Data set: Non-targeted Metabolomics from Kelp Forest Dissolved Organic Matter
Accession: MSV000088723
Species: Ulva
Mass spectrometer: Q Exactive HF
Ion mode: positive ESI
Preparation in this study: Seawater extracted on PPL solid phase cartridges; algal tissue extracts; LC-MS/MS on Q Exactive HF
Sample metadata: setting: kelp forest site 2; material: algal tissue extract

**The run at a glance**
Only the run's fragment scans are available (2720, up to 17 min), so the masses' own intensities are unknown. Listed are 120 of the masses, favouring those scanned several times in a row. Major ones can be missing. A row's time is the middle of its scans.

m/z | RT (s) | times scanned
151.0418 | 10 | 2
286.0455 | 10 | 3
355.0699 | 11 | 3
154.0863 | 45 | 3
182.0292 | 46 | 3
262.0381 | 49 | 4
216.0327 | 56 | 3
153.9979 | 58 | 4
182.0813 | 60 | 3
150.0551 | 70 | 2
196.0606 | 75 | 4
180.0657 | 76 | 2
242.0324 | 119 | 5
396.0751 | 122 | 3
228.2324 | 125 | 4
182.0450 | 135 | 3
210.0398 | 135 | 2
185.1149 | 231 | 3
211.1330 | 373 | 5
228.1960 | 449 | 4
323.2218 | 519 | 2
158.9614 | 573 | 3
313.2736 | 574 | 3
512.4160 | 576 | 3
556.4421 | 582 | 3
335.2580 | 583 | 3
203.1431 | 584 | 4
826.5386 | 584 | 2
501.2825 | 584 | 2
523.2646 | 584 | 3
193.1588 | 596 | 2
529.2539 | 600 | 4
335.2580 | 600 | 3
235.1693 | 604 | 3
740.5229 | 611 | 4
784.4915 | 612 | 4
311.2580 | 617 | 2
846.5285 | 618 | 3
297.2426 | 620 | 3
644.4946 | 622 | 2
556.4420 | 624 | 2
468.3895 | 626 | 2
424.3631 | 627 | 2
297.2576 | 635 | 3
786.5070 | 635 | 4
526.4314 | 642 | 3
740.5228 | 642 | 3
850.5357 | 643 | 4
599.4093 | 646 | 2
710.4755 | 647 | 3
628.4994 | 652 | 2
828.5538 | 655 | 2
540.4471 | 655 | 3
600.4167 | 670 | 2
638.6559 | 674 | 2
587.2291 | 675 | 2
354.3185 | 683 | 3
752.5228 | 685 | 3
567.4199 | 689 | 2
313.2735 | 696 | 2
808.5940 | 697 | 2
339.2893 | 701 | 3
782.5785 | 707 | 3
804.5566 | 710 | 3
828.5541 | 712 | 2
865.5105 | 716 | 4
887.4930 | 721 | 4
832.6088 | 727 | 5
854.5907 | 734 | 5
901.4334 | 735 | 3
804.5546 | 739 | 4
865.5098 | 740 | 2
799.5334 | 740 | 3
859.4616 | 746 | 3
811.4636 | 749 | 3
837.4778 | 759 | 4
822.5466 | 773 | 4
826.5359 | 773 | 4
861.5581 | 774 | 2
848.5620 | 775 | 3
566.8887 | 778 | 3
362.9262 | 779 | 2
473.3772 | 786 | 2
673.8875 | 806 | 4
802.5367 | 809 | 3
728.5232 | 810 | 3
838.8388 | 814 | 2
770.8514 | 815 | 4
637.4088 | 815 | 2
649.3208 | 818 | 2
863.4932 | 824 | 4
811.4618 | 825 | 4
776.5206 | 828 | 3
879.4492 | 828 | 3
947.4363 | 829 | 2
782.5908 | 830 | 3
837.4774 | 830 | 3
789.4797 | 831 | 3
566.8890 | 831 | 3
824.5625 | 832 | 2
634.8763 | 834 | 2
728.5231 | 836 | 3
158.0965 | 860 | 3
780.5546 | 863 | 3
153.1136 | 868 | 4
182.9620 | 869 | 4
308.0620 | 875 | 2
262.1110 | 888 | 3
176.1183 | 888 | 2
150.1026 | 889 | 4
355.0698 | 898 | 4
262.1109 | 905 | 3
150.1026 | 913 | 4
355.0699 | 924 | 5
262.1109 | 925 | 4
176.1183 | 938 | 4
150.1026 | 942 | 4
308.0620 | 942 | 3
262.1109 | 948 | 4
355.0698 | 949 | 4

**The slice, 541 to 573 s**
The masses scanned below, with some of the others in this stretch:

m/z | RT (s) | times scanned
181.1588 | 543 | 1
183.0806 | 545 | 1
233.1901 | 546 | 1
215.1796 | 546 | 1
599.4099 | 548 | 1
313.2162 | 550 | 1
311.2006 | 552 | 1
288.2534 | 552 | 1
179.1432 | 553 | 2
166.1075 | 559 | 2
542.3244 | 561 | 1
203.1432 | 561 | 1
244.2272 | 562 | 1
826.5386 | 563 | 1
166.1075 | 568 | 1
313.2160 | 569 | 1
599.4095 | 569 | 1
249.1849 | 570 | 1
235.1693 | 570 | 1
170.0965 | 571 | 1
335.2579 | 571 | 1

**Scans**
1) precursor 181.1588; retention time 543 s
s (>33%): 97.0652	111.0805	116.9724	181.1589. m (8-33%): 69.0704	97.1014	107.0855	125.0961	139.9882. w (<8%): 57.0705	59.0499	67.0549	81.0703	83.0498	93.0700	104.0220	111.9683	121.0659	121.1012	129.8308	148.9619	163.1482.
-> The ion is C12H21O+. Confidence 1.00. Likely class: Organooxygen compounds.
Peaks: m/z 181.1589 C12H21O+ (precursor); m/z 163.1482 C12H19+ (H2O lost); m/z 125.0961 C8H13O+ (C4H8 lost); m/z 121.1012 C9H13+ (C3H8O lost); m/z 111.0805 C7H11O+ (C5H10 lost); m/z 107.0855 C8H11+ (C4H10O lost); m/z 97.1014 C7H13+ (C5H8O lost); m/z 97.0652 C6H9O+ (C6H12 lost); m/z 93.0700 C7H9+ (C5H12O lost); m/z 83.0498 C5H7O+ (C7H14 lost); m/z 81.0703 C6H9+ (C6H12O lost); m/z 69.0704 C5H9+ (C7H12O lost); m/z 67.0549 C5H7+ (C7H14O lost); m/z 59.0499 C3H7O+ (C9H14 lost); m/z 57.0705 C4H9+ (C8H12O lost)

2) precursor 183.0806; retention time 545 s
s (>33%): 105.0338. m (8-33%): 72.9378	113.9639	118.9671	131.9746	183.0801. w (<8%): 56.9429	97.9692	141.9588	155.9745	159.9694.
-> Best structure, with high confidence: Benzophenone, O=C(c1ccccc1)c1ccccc1 (C13H10O, [M+H]+). Confidence 0.93. Likely class: Benzene and substituted derivatives.
Structure candidates for C13H10O [M+H]+, most likely first: Benzophenone, O=C(c1ccccc1)c1ccccc1, p=0.93; something else, p=0.07
Peaks: m/z 183.0801 C13H11O+ (precursor); m/z 105.0338 C7H5O+ benzoyl

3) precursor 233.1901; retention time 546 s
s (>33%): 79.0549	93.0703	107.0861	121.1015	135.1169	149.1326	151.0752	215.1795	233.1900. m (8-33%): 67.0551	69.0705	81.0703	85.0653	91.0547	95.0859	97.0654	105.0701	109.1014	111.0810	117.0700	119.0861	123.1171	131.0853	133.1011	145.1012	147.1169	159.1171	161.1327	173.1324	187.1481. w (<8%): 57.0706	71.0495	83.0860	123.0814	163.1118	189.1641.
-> The ion is C16H25O+. Confidence 1.00.
Peaks: m/z 233.1900 C16H25O+ (precursor); m/z 215.1795 C16H23+ (H2O lost); m/z 189.1641 C14H21+ (C2H4O lost); m/z 187.1481 C14H19+ (C2H6O lost); m/z 173.1324 C13H17+ (C3H8O lost); m/z 163.1118 C11H15O+ (C5H10 lost); m/z 161.1327 C12H17+ (C4H8O lost); m/z 159.1171 C12H15+ (C4H10O lost); m/z 149.1326 C11H17+ (C5H8O lost); m/z 147.1169 C11H15+ (C5H10O lost); m/z 145.1012 C11H13+ (C5H12O lost); m/z 135.1169 C10H15+ (C6H10O lost); m/z 133.1011 C10H13+ (C6H12O lost); m/z 131.0853 C10H11+ (C6H14O lost); m/z 123.1171 C9H15+ (C7H10O lost); m/z 123.0814 C8H11O+ (C8H14 lost); m/z 121.1015 C9H13+ (C7H12O lost); m/z 119.0861 C9H11+ (C7H14O lost); m/z 117.0700 C9H9+ (C7H16O lost); m/z 111.0810 C7H11O+ (C9H14 lost); m/z 109.1014 C8H13+ (C8H12O lost); m/z 107.0861 C8H11+ (C8H14O lost); m/z 105.0701 C8H9+ (C8H16O lost); m/z 97.0654 C6H9O+ (C10H16 lost); m/z 95.0859 C7H11+ (C9H14O lost); m/z 93.0703 C7H9+ (C9H16O lost); m/z 91.0547 C7H7+ (C9H18O lost); m/z 85.0653 C5H9O+ (C11H16 lost); m/z 83.0860 C6H11+ (C10H14O lost); m/z 81.0703 C6H9+ (C10H16O lost); m/z 79.0549 C6H7+ (C10H18O lost); m/z 71.0495 C4H7O+ (C12H18 lost); m/z 69.0705 C5H9+ (C11H16O lost); m/z 67.0551 C5H7+ (C11H18O lost); m/z 57.0706 C4H9+ (C12H16O lost)

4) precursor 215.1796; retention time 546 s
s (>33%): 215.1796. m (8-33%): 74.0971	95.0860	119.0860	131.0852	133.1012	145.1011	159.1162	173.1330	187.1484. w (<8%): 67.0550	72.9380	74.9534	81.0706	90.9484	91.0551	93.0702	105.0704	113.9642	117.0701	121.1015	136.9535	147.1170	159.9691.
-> The ion is C16H23+. Confidence 1.00.
Peaks: m/z 215.1796 C16H23+ (precursor); m/z 187.1484 C14H19+ (C2H4 lost); m/z 173.1330 C13H17+ (C3H6 lost); m/z 147.1170 C11H15+ (C5H8 lost); m/z 145.1011 C11H13+ (C5H10 lost); m/z 133.1012 C10H13+ (C6H10 lost); m/z 131.0852 C10H11+ (C6H12 lost); m/z 121.1015 C9H13+ (C7H10 lost); m/z 119.0860 C9H11+ (C7H12 lost); m/z 117.0701 C9H9+ (C7H14 lost); m/z 105.0704 C8H9+ (C8H14 lost); m/z 95.0860 C7H11+ (C9H12 lost); m/z 93.0702 C7H9+ (C9H14 lost); m/z 91.0551 C7H7+ (C9H16 lost); m/z 81.0706 C6H9+ (C10H14 lost); m/z 67.0550 C5H7+ (C11H16 lost)

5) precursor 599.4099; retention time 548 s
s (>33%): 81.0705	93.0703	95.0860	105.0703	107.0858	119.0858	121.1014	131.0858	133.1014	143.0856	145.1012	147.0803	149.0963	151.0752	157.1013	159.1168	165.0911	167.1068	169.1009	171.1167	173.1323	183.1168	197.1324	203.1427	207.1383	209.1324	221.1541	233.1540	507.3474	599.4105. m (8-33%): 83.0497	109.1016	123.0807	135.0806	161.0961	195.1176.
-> Ion formula probably C40H55O4+. Confidence 0.79.
Peaks: m/z 599.4105 C40H55O4+ (precursor); m/z 507.3474 C33H47O4+ (C7H8 lost); m/z 233.1540 C15H21O2+; m/z 221.1541 C14H21O2+; m/z 209.1324 C16H17+; m/z 207.1383 C13H19O2+; m/z 197.1324 C15H17+; m/z 195.1176 C15H15+; m/z 183.1168 C14H15+; m/z 173.1323 C13H17+; m/z 171.1167 C13H15+; m/z 169.1009 C13H13+; m/z 167.1068 C10H15O2+; m/z 165.0911 C10H13O2+; m/z 161.0961 C11H13O+; m/z 159.1168 C12H15+; m/z 157.1013 C12H13+; m/z 151.0752 C9H11O2+; m/z 149.0963 C10H13O+; m/z 147.0803 C10H11O+; m/z 145.1012 C11H13+; m/z 143.0856 C11H11+; m/z 135.0806 C9H11O+; m/z 133.1014 C10H13+; m/z 131.0858 C10H11+; m/z 123.0807 C8H11O+; m/z 121.1014 C9H13+; m/z 119.0858 C9H11+; m/z 109.1016 C8H13+; m/z 107.0858 C8H11+; m/z 105.0703 C8H9+; m/z 95.0860 C7H11+; m/z 93.0703 C7H9+; m/z 83.0497 C5H7O+; m/z 81.0705 C6H9+

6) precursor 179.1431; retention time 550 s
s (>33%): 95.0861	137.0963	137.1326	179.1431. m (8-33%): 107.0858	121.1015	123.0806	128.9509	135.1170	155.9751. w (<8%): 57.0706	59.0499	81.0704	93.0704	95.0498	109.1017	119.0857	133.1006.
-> Ion C12H19O+, likely [M+H]+ of C12H18O; structure open. Confidence 0.75.
Peaks: m/z 179.1431 C12H19O+ (precursor); m/z 137.1326 C10H17+ (C2H2O lost); m/z 137.0963 C9H13O+ (C3H6 lost); m/z 135.1170 C10H15+ (C2H4O lost); m/z 123.0806 C8H11O+ (C4H8 lost); m/z 121.1015 C9H13+ (C3H6O lost); m/z 119.0857 C9H11+ (C3H8O lost); m/z 109.1017 C8H13+ (C4H6O lost); m/z 107.0858 C8H11+ (C4H8O lost); m/z 95.0861 C7H11+ (C5H8O lost); m/z 95.0498 C6H7O+ (C6H12 lost); m/z 81.0704 C6H9+ (C6H10O lost); m/z 59.0499 C3H7O+ (C9H12 lost); m/z 57.0706 C4H9+ (C8H10O lost)

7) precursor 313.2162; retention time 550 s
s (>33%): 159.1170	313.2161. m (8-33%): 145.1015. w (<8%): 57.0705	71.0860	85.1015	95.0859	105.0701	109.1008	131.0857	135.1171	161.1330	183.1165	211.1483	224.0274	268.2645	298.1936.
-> The ion is C21H29O2+. Confidence 1.00.
Peaks: m/z 313.2161 C21H29O2+ (precursor); m/z 211.1483 C16H19+ (C5H10O2 lost); m/z 183.1165 C14H15+ (C7H14O2 lost); m/z 161.1330 C12H17+ (C9H12O2 lost); m/z 159.1170 C12H15+ (C9H14O2 lost); m/z 145.1015 C11H13+ (C10H16O2 lost); m/z 135.1171 C10H15+ (C11H14O2 lost); m/z 131.0857 C10H11+ (C11H18O2 lost); m/z 109.1008 C8H13+; m/z 105.0701 C8H9+; m/z 95.0859 C7H11+; m/z 85.1015 C6H13+; m/z 71.0860 C5H11+; m/z 57.0705 C4H9+

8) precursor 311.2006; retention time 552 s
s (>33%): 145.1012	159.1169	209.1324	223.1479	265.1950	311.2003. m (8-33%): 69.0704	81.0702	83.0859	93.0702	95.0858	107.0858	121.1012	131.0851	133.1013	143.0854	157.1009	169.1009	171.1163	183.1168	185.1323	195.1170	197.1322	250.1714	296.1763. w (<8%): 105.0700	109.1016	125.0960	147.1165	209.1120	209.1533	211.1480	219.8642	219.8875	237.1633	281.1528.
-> The ion is C21H27O2+. Confidence 0.99.
Peaks: m/z 311.2003 C21H27O2+ (precursor); m/z 223.1479 C17H19+ (C4H8O2 lost); m/z 211.1480 C16H19+ (C5H8O2 lost); m/z 209.1324 C16H17+ (C5H10O2 lost); m/z 197.1322 C15H17+ (C6H10O2 lost); m/z 195.1170 C15H15+ (C6H12O2 lost); m/z 185.1323 C14H17+ (C7H10O2 lost); m/z 183.1168 C14H15+ (C7H12O2 lost); m/z 169.1009 C13H13+ (C8H14O2 lost); m/z 159.1169 C12H15+ (C9H12O2 lost); m/z 157.1009 C12H13+ (C9H14O2 lost); m/z 147.1165 C11H15+ (C10H12O2 lost); m/z 145.1012 C11H13+ (C10H14O2 lost); m/z 143.0854 C11H11+ (C10H16O2 lost); m/z 133.1013 C10H13+ (C11H14O2 lost); m/z 131.0851 C10H11+ (C11H16O2 lost); m/z 125.0960 C8H13O+ (C13H14O lost); m/z 121.1012 C9H13+ (C12H14O2 lost); m/z 109.1016 C8H13+; m/z 107.0858 C8H11+; m/z 105.0700 C8H9+; m/z 95.0858 C7H11+; m/z 93.0702 C7H9+; m/z 83.0859 C6H11+; m/z 81.0702 C6H9+; m/z 69.0704 C5H9+

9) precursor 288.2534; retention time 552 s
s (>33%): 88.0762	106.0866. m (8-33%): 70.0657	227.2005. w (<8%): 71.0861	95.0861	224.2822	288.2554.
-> Putatively Lauryl diethanolamide (C16H33NO3, [M+H]+): CCCCCCCCCCCC(=O)N(CCO)CCO Chain isomers are possible. Class: Fatty Acyls.
Peaks: m/z 288.2554 C16H34NO3+ (precursor); m/z 227.2005 C14H27O2+ (C2H7NO lost); m/z 106.0866 C4H12NO2+ (C12H22O lost); m/z 95.0861 C7H11+; m/z 88.0762 C4H10NO+; m/z 71.0861 C5H11+; m/z 70.0657 C4H8N+

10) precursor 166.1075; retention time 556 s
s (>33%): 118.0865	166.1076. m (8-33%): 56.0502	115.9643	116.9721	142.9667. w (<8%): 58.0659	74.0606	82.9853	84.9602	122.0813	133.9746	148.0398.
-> The ion is C6H16NO4+. Confidence 0.93.
Structure candidates for C6H15NO4 [M+H]+, most likely first: 2-hydroxy-N,N-bis(2-hydroxyethyl)ethanamine oxide, [O-][N+](CCO)(CCO)CCO, p=0.48; something else, p=0.52
Peaks: m/z 166.1076 C6H16NO4+ (precursor); m/z 122.0813 C4H12NO3+ (C2H4O lost); m/z 118.0865 C5H12NO2+ (CH4O2 lost); m/z 74.0606 C3H8NO+ (C3H8O3 lost); m/z 58.0659 C3H8N+ (C3H8O4 lost); m/z 56.0502 C3H6N+

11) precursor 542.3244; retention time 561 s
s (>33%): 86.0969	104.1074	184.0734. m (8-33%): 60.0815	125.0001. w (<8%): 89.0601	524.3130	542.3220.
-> [M+H]+ of LPC 20:5, C28H48NO7P (rule-based lipid annotation).
Peaks: m/z 542.3220 C28H49NO7P+ (precursor); m/z 184.0734 C5H15NO4P+; m/z 125.0001 C2H6O4P+; m/z 104.1074 C5H14NO+; m/z 86.0969 C5H12N+; m/z 60.0815 C3H10N+

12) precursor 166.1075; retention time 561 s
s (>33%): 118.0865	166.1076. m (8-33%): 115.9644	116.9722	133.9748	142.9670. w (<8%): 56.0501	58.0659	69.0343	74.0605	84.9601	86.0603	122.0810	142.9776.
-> The ion is C6H16NO4+. Confidence 0.93.
Structure candidates for C6H15NO4 [M+H]+, most likely first: 2-hydroxy-N,N-bis(2-hydroxyethyl)ethanamine oxide, [O-][N+](CCO)(CCO)CCO, p=0.48; something else, p=0.52
Peaks: m/z 166.1076 C6H16NO4+ (precursor); m/z 122.0810 C4H12NO3+ (C2H4O lost); m/z 118.0865 C5H12NO2+ (CH4O2 lost); m/z 74.0605 C3H8NO+ (C3H8O3 lost); m/z 69.0343 C4H5O+; m/z 58.0659 C3H8N+ (C3H8O4 lost); m/z 56.0501 C3H6N+

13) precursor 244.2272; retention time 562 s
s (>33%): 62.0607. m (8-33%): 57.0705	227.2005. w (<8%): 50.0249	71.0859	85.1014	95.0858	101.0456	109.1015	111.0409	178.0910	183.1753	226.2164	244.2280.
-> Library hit: N-lauroylethanolamine; C14H29NO2; [M+H]+; CCCCCCCCCCCC(=O)NCCO. Chain isomers are possible. Belongs to Organic nitrogen compounds > Organonitrogen compounds.
Peaks: m/z 244.2280 C14H30NO2+ (precursor); m/z 227.2005 C14H27O2+ (NH3 lost); m/z 226.2164 C14H28NO+ (H2O lost); m/z 183.1753 C12H23O+ (C2H7NO lost); m/z 109.1015 C8H13+; m/z 95.0858 C7H11+; m/z 71.0859 C5H11+ (C9H19NO2 lost); m/z 62.0607 C2H8NO+ (C12H22O lost); m/z 57.0705 C4H9+ (C10H21NO2 lost)

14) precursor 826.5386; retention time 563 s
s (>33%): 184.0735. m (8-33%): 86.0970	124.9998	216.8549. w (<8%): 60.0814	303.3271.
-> Fragments are those of a phosphatidylcholine. Mass fits PC 40:10, C48H76NO8P, as [M+H]+. Only the total of carbons and double bonds is known.
Peaks: m/z 184.0735 C5H15NO4P+; m/z 124.9998 C2H6O4P+; m/z 86.0970 C5H12N+; m/z 60.0814 C3H10N+

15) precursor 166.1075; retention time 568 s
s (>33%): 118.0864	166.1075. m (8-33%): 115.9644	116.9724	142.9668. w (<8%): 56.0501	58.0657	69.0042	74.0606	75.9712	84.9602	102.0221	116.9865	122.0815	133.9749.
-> The ion is C6H16NO4+. Confidence 0.93.
Structure candidates for C6H15NO4 [M+H]+, most likely first: 2-hydroxy-N,N-bis(2-hydroxyethyl)ethanamine oxide, [O-][N+](CCO)(CCO)CCO, p=0.48; something else, p=0.52
Peaks: m/z 166.1075 C6H16NO4+ (precursor); m/z 122.0815 C4H12NO3+ (C2H4O lost); m/z 118.0864 C5H12NO2+ (CH4O2 lost); m/z 74.0606 C3H8NO+ (C3H8O3 lost); m/z 58.0657 C3H8N+ (C3H8O4 lost); m/z 56.0501 C3H6N+

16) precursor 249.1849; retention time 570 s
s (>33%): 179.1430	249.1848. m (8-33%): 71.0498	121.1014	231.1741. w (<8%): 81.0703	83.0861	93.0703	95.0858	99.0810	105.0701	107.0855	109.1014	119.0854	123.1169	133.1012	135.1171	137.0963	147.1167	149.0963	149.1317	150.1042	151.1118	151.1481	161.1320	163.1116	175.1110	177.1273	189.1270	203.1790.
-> Ion C16H25O2+, likely [M+H]+ of C16H24O2; structure open. Confidence 0.93.
Peaks: m/z 249.1848 C16H25O2+ (precursor); m/z 179.1430 C12H19O+ (C4H6O lost); m/z 163.1116 C11H15O+ (C5H10O lost); m/z 151.1481 C11H19+ (C5H6O2 lost); m/z 149.0963 C10H13O+ (C6H12O lost); m/z 147.1167 C11H15+ (C5H10O2 lost); m/z 135.1171 C10H15+ (C6H10O2 lost); m/z 133.1012 C10H13+ (C6H12O2 lost); m/z 123.1169 C9H15+ (C7H10O2 lost); m/z 121.1014 C9H13+ (C7H12O2 lost); m/z 119.0854 C9H11+ (C7H14O2 lost); m/z 93.0703 C7H9+ (C9H16O2 lost); m/z 81.0703 C6H9+ (C10H16O2 lost); m/z 71.0498 C4H7O+ (C12H18O lost)

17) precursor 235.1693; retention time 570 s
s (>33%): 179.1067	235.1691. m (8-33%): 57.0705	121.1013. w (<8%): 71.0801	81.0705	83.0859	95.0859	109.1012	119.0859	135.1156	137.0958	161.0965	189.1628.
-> Likely 3,5-Ditert-butyl-4-hydroxybenzaldehyde, CC(C)(C)c1cc(C=O)cc(C(C)(C)C)c1O (C15H22O2, [M+H]+). Confidence 0.81.
Structure candidates for C15H22O2 [M+H]+, most likely first: 3,5-Ditert-butyl-4-hydroxybenzaldehyde, CC(C)(C)c1cc(C=O)cc(C(C)(C)C)c1O, p=0.81; 3,5-Di-tert-butylsalicylaldehyde, CC(C)(C)c1cc(C=O)c(O)c(C(C)(C)C)c1, p=0.06; something else, p=0.13
Peaks: m/z 235.1691 C15H23O2+ (precursor); m/z 179.1067 C11H15O2+ (piece *c1cc(C=O)cc(C(C)(C)C)c1O); m/z 137.0958 C9H13O+ (C6H10O lost); m/z 121.1013 C9H13+ (C6H10O2 lost); m/z 109.1012 C8H13+ (C7H10O2 lost); m/z 95.0859 C7H11+ (C8H12O2 lost); m/z 83.0859 C6H11+ (C9H12O2 lost); m/z 81.0705 C6H9+ (C9H14O2 lost); m/z 57.0705 C4H9+ (piece *C(C)(C)C)

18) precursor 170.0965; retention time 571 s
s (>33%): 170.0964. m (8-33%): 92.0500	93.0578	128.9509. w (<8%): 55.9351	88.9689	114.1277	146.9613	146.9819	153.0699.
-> The ion is C12H12N+. Confidence 1.00. Likely class: Benzene and substituted derivatives.
Peaks: m/z 170.0964 C12H12N+ (precursor); m/z 153.0699 C12H9+ (NH3 lost); m/z 93.0578 C6H7N+•; m/z 92.0500 C6H6N+ (C6H6 lost)

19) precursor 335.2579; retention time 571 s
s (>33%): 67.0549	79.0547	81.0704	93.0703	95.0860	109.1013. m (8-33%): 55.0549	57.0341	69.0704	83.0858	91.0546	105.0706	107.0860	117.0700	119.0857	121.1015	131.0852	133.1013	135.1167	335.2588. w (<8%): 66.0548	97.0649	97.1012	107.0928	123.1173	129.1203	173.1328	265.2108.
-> The ion is C21H35O3+. Confidence 1.00.
Peaks: m/z 335.2588 C21H35O3+ (precursor); m/z 173.1328 C13H17+ (C8H18O3 lost); m/z 135.1167 C10H15+; m/z 133.1013 C10H13+; m/z 131.0852 C10H11+; m/z 123.1173 C9H15+; m/z 121.1015 C9H13+; m/z 119.0857 C9H11+; m/z 117.0700 C9H9+; m/z 109.1013 C8H13+; m/z 107.0860 C8H11+; m/z 105.0706 C8H9+; m/z 97.1012 C7H13+; m/z 97.0649 C6H9O+; m/z 95.0860 C7H11+; m/z 93.0703 C7H9+; m/z 91.0546 C7H7+; m/z 83.0858 C6H11+; m/z 81.0704 C6H9+; m/z 79.0547 C6H7+; m/z 69.0704 C5H9+; m/z 67.0549 C5H7+; m/z 57.0341 C3H5O+; m/z 55.0549 C4H7+

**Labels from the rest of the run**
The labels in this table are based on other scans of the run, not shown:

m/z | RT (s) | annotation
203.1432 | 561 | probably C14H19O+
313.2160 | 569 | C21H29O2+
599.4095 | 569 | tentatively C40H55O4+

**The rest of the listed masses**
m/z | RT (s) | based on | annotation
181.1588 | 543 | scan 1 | C12H21O+
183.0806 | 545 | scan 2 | Benzophenone, C13H10O [M+H]+, usually a lab contaminant
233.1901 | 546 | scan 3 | C16H25O+
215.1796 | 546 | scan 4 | C16H23+
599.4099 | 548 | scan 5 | tentatively C40H55O4+
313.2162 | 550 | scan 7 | C21H29O2+
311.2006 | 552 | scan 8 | C21H27O2+
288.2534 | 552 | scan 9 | putatively Lauryl diethanolamide or an isomer, C16H33NO3 [M+H]+, usually a lab contaminant
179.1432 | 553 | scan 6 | probably C12H18O [M+H]+
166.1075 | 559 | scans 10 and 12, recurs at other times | C6H16NO4+ (perhaps background, or a peak's tail)
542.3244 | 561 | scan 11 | LPC 20:5, C28H48NO7P [M+H]+
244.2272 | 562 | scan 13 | putatively N-lauroylethanolamine or an isomer, C14H29NO2 [M+H]+
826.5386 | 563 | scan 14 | PC 40:10, C48H76NO8P [M+H]+
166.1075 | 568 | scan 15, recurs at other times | C6H16NO4+ (perhaps background, or a peak's tail)
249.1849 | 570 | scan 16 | probably C16H24O2 [M+H]+
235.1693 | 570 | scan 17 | likely 3,5-Ditert-butyl-4-hydroxybenzaldehyde, C15H22O2 [M+H]+, usually a lab contaminant
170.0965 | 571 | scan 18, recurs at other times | C12H12N+ (perhaps background, or a peak's tail)
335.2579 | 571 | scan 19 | C21H35O3+